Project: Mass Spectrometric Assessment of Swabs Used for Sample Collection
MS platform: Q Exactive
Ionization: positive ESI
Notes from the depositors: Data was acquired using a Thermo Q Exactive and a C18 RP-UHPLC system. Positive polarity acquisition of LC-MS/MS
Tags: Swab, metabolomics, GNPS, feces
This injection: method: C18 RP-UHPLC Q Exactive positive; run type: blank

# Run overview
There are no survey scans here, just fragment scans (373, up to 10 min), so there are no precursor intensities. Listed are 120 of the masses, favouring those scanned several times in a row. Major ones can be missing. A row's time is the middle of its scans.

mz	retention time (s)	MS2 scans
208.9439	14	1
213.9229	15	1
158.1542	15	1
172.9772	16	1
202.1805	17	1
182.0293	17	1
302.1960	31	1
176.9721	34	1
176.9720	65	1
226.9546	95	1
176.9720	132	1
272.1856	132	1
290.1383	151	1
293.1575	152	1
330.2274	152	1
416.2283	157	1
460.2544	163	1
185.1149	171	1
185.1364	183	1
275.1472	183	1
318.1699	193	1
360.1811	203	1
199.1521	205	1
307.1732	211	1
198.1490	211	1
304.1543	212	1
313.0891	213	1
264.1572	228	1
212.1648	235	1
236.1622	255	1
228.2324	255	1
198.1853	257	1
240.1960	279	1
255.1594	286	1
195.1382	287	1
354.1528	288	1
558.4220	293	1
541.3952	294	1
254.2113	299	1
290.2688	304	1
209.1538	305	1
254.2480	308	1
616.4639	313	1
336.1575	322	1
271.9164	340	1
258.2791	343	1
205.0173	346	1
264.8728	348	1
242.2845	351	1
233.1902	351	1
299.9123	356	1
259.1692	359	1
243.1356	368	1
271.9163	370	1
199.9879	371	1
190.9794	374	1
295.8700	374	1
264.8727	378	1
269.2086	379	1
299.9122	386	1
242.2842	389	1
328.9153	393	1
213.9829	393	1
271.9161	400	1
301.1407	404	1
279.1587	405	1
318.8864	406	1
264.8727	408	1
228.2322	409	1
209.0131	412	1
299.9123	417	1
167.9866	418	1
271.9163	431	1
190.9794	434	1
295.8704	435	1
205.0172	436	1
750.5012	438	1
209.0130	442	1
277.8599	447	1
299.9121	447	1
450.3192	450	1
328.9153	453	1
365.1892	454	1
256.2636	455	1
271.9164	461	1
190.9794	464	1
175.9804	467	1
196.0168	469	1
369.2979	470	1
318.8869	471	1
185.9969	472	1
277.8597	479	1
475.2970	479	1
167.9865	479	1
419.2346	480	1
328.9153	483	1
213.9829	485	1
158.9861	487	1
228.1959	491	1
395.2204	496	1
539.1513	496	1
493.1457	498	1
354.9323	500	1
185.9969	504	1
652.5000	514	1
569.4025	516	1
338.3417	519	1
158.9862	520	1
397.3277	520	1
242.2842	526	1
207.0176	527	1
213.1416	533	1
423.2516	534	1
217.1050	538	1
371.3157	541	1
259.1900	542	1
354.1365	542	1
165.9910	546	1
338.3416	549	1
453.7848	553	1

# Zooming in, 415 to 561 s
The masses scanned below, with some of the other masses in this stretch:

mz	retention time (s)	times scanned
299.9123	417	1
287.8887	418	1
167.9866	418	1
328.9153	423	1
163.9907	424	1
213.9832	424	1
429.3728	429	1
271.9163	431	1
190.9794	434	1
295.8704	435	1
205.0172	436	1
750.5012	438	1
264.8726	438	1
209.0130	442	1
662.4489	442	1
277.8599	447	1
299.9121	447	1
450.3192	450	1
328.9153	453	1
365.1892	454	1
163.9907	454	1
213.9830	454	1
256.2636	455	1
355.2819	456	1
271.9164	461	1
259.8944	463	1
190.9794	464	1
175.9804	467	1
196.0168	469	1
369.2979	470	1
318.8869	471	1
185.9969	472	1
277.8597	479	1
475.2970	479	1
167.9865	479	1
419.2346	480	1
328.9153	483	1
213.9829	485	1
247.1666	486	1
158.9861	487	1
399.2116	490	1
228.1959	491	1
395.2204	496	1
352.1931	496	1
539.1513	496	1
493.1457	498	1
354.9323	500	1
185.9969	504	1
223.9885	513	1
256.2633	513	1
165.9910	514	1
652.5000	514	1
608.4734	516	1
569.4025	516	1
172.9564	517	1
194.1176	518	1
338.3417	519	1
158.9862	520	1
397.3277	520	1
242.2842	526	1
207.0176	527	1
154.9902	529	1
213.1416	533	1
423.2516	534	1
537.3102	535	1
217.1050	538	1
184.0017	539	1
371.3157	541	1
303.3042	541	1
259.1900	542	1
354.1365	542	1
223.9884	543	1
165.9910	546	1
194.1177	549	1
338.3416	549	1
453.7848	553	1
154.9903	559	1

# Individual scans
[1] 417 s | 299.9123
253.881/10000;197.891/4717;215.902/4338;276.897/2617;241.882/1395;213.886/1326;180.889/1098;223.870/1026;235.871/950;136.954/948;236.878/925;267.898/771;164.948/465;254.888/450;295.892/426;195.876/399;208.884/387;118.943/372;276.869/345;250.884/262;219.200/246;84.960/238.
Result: Likely inorganic or metal-containing ion.

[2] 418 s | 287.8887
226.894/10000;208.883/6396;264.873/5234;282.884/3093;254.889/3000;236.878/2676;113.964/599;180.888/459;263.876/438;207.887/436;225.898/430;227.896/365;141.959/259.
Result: Likely inorganic or metal-containing ion.

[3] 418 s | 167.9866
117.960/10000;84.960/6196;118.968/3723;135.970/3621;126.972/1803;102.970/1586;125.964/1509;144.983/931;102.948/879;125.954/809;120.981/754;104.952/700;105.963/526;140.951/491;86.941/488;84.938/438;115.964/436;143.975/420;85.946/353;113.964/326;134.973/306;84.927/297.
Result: Likely inorganic or metal-containing ion.

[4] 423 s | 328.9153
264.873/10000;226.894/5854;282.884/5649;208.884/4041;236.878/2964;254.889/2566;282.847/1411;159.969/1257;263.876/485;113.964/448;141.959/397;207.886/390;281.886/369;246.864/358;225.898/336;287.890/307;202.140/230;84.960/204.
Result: Likely inorganic or metal-containing ion.

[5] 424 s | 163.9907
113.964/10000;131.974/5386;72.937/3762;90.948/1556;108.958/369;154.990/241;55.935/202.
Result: Likely inorganic or metal-containing ion.

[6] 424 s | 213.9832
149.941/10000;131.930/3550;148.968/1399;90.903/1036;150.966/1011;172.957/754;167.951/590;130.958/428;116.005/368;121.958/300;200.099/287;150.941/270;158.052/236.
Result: Likely inorganic or metal-containing ion.

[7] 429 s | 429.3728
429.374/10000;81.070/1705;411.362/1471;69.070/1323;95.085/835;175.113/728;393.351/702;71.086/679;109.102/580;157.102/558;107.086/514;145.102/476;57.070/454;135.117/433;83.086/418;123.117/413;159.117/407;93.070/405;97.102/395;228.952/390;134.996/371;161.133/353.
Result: Tentatively CCC(CCC(C)C1CCC2C3C(=O)C=C4CC(O)CCC4(C)C3CCC12C)C(C)C or a related isomer (C29H48O2, [M+H]+).
Structure candidates for C29H48O2 [M+H]+, most likely first: CCC(CCC(C)C1CCC2C3C(=O)C=C4CC(O)CCC4(C)C3CCC12C)C(C)C: 0.27; Stigmastane-3,6-dione, CCC(CCC(C)C1CCC2C3CC(=O)C4CC(=O)CCC4(C)C3CCC12C)C(C)C: 0.08; CCC(CCC(C)C1CCC2C3C(C=O)=C4CC(O)CCC4(C)C3CCC12C)C(C)C: 0.04; CCC(CCC(C)C1CCC2C3C(=O)C(=O)C4CCCCC4(C)C3CCC12C)C(C)C: 0.03; other: 0.58
Fragment ions: 57.070 C4H9+; 69.070 C5H9+; 71.086 C5H11+; 81.070 C6H9+; 83.086 C6H11+; 93.070 C7H9+; 95.085 C7H11+; 97.102 C7H13+; 107.086 C8H11+; 109.102 C8H13+; 123.117 C9H15+; 135.117 C10H15+; 145.102 C11H13+; 157.102 C12H13+; 159.117 C12H15+; 161.133 C12H17+; 175.113 C12H15O+; 393.351 C29H45+ (2 H2O lost); 411.362 C29H47O+ (H2O lost); 429.374 precursor

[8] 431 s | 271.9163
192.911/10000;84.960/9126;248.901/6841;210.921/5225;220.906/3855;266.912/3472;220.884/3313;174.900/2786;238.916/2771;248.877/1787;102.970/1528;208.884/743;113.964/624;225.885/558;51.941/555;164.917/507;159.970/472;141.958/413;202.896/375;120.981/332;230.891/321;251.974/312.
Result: Likely inorganic or metal-containing ion.

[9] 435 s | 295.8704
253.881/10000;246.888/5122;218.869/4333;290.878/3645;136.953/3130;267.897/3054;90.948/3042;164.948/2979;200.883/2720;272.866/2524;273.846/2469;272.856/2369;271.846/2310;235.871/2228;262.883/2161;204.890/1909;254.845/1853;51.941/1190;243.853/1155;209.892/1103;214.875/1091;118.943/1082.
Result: Likely inorganic or metal-containing ion.

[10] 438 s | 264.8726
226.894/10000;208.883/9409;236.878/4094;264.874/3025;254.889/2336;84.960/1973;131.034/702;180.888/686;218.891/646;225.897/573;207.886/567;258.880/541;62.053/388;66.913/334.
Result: Likely inorganic or metal-containing ion.

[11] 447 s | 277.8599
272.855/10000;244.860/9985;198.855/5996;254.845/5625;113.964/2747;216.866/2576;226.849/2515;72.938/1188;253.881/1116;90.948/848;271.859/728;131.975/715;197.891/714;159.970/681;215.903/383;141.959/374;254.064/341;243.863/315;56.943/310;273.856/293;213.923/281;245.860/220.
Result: Likely inorganic or metal-containing ion.

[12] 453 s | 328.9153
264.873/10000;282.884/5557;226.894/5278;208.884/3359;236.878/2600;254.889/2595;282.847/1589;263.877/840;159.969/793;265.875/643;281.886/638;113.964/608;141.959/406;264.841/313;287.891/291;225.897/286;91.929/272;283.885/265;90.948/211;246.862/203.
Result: Likely inorganic or metal-containing ion.

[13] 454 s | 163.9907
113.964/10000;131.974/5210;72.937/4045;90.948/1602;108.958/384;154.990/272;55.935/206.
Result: Likely inorganic or metal-containing ion.

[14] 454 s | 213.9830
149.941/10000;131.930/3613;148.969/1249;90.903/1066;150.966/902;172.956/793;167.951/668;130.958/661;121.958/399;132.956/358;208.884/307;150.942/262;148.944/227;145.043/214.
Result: Likely inorganic or metal-containing ion.

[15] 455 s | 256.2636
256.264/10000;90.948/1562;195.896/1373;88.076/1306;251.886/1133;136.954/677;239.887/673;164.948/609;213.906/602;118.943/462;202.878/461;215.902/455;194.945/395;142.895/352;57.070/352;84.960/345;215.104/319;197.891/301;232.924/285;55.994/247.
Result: Composition C16H34NO+; not identified further. A better scan would help confirm this.

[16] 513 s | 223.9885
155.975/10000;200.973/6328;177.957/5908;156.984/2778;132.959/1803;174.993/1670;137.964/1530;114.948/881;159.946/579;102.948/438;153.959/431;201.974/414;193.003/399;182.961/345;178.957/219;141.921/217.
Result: Likely inorganic or metal-containing ion.

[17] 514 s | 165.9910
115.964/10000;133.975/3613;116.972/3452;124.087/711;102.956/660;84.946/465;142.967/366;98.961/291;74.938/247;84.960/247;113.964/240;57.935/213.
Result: Likely inorganic or metal-containing ion.

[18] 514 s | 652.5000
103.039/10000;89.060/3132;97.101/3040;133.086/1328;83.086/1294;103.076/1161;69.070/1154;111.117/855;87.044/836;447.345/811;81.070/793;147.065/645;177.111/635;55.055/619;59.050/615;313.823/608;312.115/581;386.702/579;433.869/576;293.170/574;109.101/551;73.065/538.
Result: Ion C34H70NO10+, likely [M+NH4]+ of C34H66O10; structure open.
Structure candidates for C34H66O10 [M+NH4]+, most likely first: CCCCCCCCC=CCCCCCCCCOCCOCCOCCOCCOCCOCCOCCOCC(=O)O (in silico): 0.21; other: 0.79
Fragment ions: 55.055 C4H7+; 59.050 C3H7O+; 69.070 C5H9+; 73.065 C4H9O+; 81.070 C6H9+; 83.086 C6H11+; 87.044 C4H7O2+; 97.101 C7H13+; 103.039 C4H7O3+; 103.076 C5H11O2+; 109.101 C8H13+; 111.117 C8H15+; 147.065 C6H11O4+

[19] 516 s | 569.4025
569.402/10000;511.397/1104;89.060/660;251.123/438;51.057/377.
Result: Ion formula probably C30H58NaO8+.
Structure candidates for C30H58O8 [M+Na]+, most likely first: CCCCCCCCC=CCCCCCCCC(=O)OCCOCCOCCOCCOCCOCCO: 0.10; bis[2-(2-hexoxyethoxy)ethyl] decanedioate, CCCCCCOCCOCCOC(=O)CCCCCCCCC(=O)OCCOCCOCCCCCC: 0.03; other: 0.87
Fragment ions: 511.397 C28H56NaO6+ (C2H2O2 lost); 569.402 precursor

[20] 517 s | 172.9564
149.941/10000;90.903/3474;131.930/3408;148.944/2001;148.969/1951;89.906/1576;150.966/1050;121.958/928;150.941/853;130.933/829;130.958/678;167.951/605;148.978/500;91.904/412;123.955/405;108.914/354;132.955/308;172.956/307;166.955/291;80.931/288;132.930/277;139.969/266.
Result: Likely inorganic or metal-containing ion.

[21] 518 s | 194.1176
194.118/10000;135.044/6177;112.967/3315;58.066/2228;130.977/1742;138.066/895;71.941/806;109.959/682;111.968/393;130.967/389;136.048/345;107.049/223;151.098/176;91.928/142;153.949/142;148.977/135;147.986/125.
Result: Ion C11H16NO2+, likely [M]+ of C11H16NO2; structure open.
Structure candidates for C11H16NO2 [M]+, most likely first: (4-carboxyphenyl)methyl-trimethylazanium, C[N+](C)(C)Cc1ccc(C(=O)O)cc1: 0.31; other: 0.69
Fragment ions: 58.066 C3H8N+ (C8H8O2 lost); 135.044 C8H7O2+ (C3H9N lost); 194.118 precursor

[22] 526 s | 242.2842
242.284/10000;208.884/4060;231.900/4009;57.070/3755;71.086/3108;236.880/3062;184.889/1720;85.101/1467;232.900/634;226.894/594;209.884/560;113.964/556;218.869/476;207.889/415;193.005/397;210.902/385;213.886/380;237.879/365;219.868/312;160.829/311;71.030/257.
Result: Composition C16H36N+; not identified further.

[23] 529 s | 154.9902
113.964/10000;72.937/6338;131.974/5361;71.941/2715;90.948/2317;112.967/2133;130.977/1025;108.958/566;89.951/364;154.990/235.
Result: Likely inorganic or metal-containing ion.

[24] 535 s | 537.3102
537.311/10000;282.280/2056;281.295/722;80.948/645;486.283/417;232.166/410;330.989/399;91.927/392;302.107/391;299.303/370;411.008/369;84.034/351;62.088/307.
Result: Ion formula probably C31H47NaO4P+. This ion alone may not settle the call.

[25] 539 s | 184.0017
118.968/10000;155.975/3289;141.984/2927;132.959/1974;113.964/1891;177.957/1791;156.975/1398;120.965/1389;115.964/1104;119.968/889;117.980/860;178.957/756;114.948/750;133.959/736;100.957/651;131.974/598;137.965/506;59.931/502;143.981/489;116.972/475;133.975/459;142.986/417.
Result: Likely inorganic or metal-containing ion.

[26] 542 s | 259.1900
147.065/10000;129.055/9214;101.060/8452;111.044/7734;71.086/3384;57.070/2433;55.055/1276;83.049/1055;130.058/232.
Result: Likely Mono(2-ethylhexyl) adipate, CCCCC(CC)COC(=O)CCCCC(=O)O or a close isomer (C14H26O4, [M+H]+).
Structure candidates for C14H26O4 [M+H]+, most likely first: Mono(2-ethylhexyl) adipate, CCCCC(CC)COC(=O)CCCCC(=O)O: 0.40; Diisobutyl adipate, CC(C)COC(=O)CCCCC(=O)OCC(C)C: 0.04; other: 0.56
Fragment ions: 55.055 C4H7+; 57.070 C4H9+; 71.086 C5H11+ (C9H16O4 lost); 83.049 C5H7O+ (C9H20O3 lost); 101.060 C5H9O2+ (C9H18O2 lost); 111.044 C6H7O2+; 129.055 C6H9O3+ (C8H18O lost); 147.065 C6H11O4+ (C8H16 lost)

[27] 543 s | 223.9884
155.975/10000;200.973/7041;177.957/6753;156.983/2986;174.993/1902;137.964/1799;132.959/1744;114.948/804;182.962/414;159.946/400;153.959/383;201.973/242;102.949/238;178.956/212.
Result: Likely inorganic or metal-containing ion.

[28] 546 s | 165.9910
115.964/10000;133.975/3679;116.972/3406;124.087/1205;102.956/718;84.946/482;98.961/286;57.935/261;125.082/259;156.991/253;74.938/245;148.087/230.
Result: Likely inorganic or metal-containing ion.

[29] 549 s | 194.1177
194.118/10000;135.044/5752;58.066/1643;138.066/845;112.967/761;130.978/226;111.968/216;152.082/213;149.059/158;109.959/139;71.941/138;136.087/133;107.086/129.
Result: Ion formula probably C11H16NO2+. This spectrum alone may not be enough to confirm it.
Structure candidates for C11H15NO2 [M+H]+, most likely first: Butyl 4-aminobenzoate, CCCCOC(=O)c1ccc(N)cc1: 0.26; pentyl pyridine-4-carboxylate, CCCCCOC(=O)c1ccncc1: 0.03; other: 0.71
Fragment ions: 58.066 C3H8N+ (C8H8O2 lost); 135.044 C8H7O2+ (C3H9N lost); 194.118 precursor

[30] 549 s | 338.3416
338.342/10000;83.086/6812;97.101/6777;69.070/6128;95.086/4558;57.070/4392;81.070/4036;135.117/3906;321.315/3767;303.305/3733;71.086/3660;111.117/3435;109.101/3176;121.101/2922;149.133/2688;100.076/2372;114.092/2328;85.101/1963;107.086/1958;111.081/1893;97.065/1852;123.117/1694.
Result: Ion C22H44NO+, likely [M+H]+ of C22H43NO; structure open.
Fragment ions: 57.070 C4H9+; 69.070 C5H9+; 71.086 C5H11+; 81.070 C6H9+; 83.086 C6H11+; 85.101 C6H13+; 95.086 C7H11+; 97.065 C6H9O+; 97.101 C7H13+; 100.076 C5H10NO+; 107.086 C8H11+; 109.101 C8H13+; 111.081 C7H11O+; 111.117 C8H15+; 114.092 C6H12NO+; 121.101 C9H13+; 123.117 C9H15+; 135.117 C10H15+; 149.133 C11H17+; 303.305 C22H39+ (H2O + NH3 lost); 321.315 C22H41O+ (NH3 lost); 338.342 precursor

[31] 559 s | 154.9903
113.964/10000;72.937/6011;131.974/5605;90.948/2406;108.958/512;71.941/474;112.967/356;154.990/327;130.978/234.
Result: Likely inorganic or metal-containing ion.

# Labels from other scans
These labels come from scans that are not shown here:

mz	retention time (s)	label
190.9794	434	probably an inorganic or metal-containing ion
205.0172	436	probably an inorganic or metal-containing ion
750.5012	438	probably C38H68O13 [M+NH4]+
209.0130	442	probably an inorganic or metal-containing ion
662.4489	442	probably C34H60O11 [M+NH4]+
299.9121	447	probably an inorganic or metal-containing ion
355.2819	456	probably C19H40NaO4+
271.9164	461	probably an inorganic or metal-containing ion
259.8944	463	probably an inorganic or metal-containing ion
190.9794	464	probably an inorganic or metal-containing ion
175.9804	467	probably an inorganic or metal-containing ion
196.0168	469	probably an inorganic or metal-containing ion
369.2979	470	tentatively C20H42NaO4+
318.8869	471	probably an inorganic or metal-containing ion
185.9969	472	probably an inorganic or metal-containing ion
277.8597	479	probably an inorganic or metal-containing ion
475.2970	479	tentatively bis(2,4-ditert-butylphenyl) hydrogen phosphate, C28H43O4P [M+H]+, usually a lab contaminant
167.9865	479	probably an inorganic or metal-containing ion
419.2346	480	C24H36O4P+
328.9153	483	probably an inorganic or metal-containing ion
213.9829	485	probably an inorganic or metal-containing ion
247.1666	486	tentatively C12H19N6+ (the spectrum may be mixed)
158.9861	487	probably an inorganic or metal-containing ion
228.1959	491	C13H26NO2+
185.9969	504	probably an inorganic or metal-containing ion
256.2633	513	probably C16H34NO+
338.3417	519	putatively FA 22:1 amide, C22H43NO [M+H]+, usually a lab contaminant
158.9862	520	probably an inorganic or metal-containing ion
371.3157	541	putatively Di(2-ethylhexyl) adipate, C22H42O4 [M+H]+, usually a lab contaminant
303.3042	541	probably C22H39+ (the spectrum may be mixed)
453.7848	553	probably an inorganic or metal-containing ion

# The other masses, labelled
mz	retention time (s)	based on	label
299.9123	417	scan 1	probably an inorganic or metal-containing ion
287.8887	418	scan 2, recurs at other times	probably an inorganic or metal-containing ion (perhaps background, or a peak's tail)
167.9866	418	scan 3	probably an inorganic or metal-containing ion
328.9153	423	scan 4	probably an inorganic or metal-containing ion
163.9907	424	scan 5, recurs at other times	probably an inorganic or metal-containing ion (perhaps background, or a peak's tail)
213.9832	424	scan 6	probably an inorganic or metal-containing ion
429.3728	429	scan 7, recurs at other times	tentatively CCC(CCC(C)C1CCC2C3C(=O)C=C4CC(O)CCC4(C)C3CCC12C)C(C)C or an isomer, C29H48O2 [M+H]+ (perhaps background, or a peak's tail)
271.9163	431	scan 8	probably an inorganic or metal-containing ion
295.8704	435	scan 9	probably an inorganic or metal-containing ion
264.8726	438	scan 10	probably an inorganic or metal-containing ion
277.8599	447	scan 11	probably an inorganic or metal-containing ion
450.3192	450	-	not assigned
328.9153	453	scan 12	probably an inorganic or metal-containing ion
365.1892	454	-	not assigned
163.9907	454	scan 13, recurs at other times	probably an inorganic or metal-containing ion (perhaps background, or a peak's tail)
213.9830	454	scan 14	probably an inorganic or metal-containing ion
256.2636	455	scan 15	probably C16H34NO+
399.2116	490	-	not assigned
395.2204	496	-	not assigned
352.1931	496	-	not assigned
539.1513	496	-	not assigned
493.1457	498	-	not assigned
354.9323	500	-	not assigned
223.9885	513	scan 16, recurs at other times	probably an inorganic or metal-containing ion (perhaps background, or a peak's tail)
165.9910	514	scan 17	probably an inorganic or metal-containing ion
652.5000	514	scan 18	probably C34H66O10 [M+NH4]+
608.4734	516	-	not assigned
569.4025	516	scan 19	tentatively C30H58NaO8+
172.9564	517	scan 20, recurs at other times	probably an inorganic or metal-containing ion (perhaps background, or a peak's tail)
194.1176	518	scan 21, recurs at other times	probably C11H16NO2 [M]+ (perhaps background, or a peak's tail)
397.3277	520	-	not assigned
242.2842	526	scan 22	probably C16H36N+
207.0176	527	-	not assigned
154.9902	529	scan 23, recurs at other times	probably an inorganic or metal-containing ion (perhaps background, or a peak's tail)
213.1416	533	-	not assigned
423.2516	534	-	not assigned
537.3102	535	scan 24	tentatively C31H47NaO4P+
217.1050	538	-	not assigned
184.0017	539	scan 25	probably an inorganic or metal-containing ion
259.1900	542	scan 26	likely Mono(2-ethylhexyl) adipate or an isomer, C14H26O4 [M+H]+, usually a lab contaminant
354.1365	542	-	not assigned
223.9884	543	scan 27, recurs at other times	probably an inorganic or metal-containing ion (perhaps background, or a peak's tail)
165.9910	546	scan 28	probably an inorganic or metal-containing ion
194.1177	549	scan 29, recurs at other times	tentatively C11H16NO2+ (perhaps background, or a peak's tail)
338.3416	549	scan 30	probably C22H43NO [M+H]+
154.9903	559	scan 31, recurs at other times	probably an inorganic or metal-containing ion (perhaps background, or a peak's tail)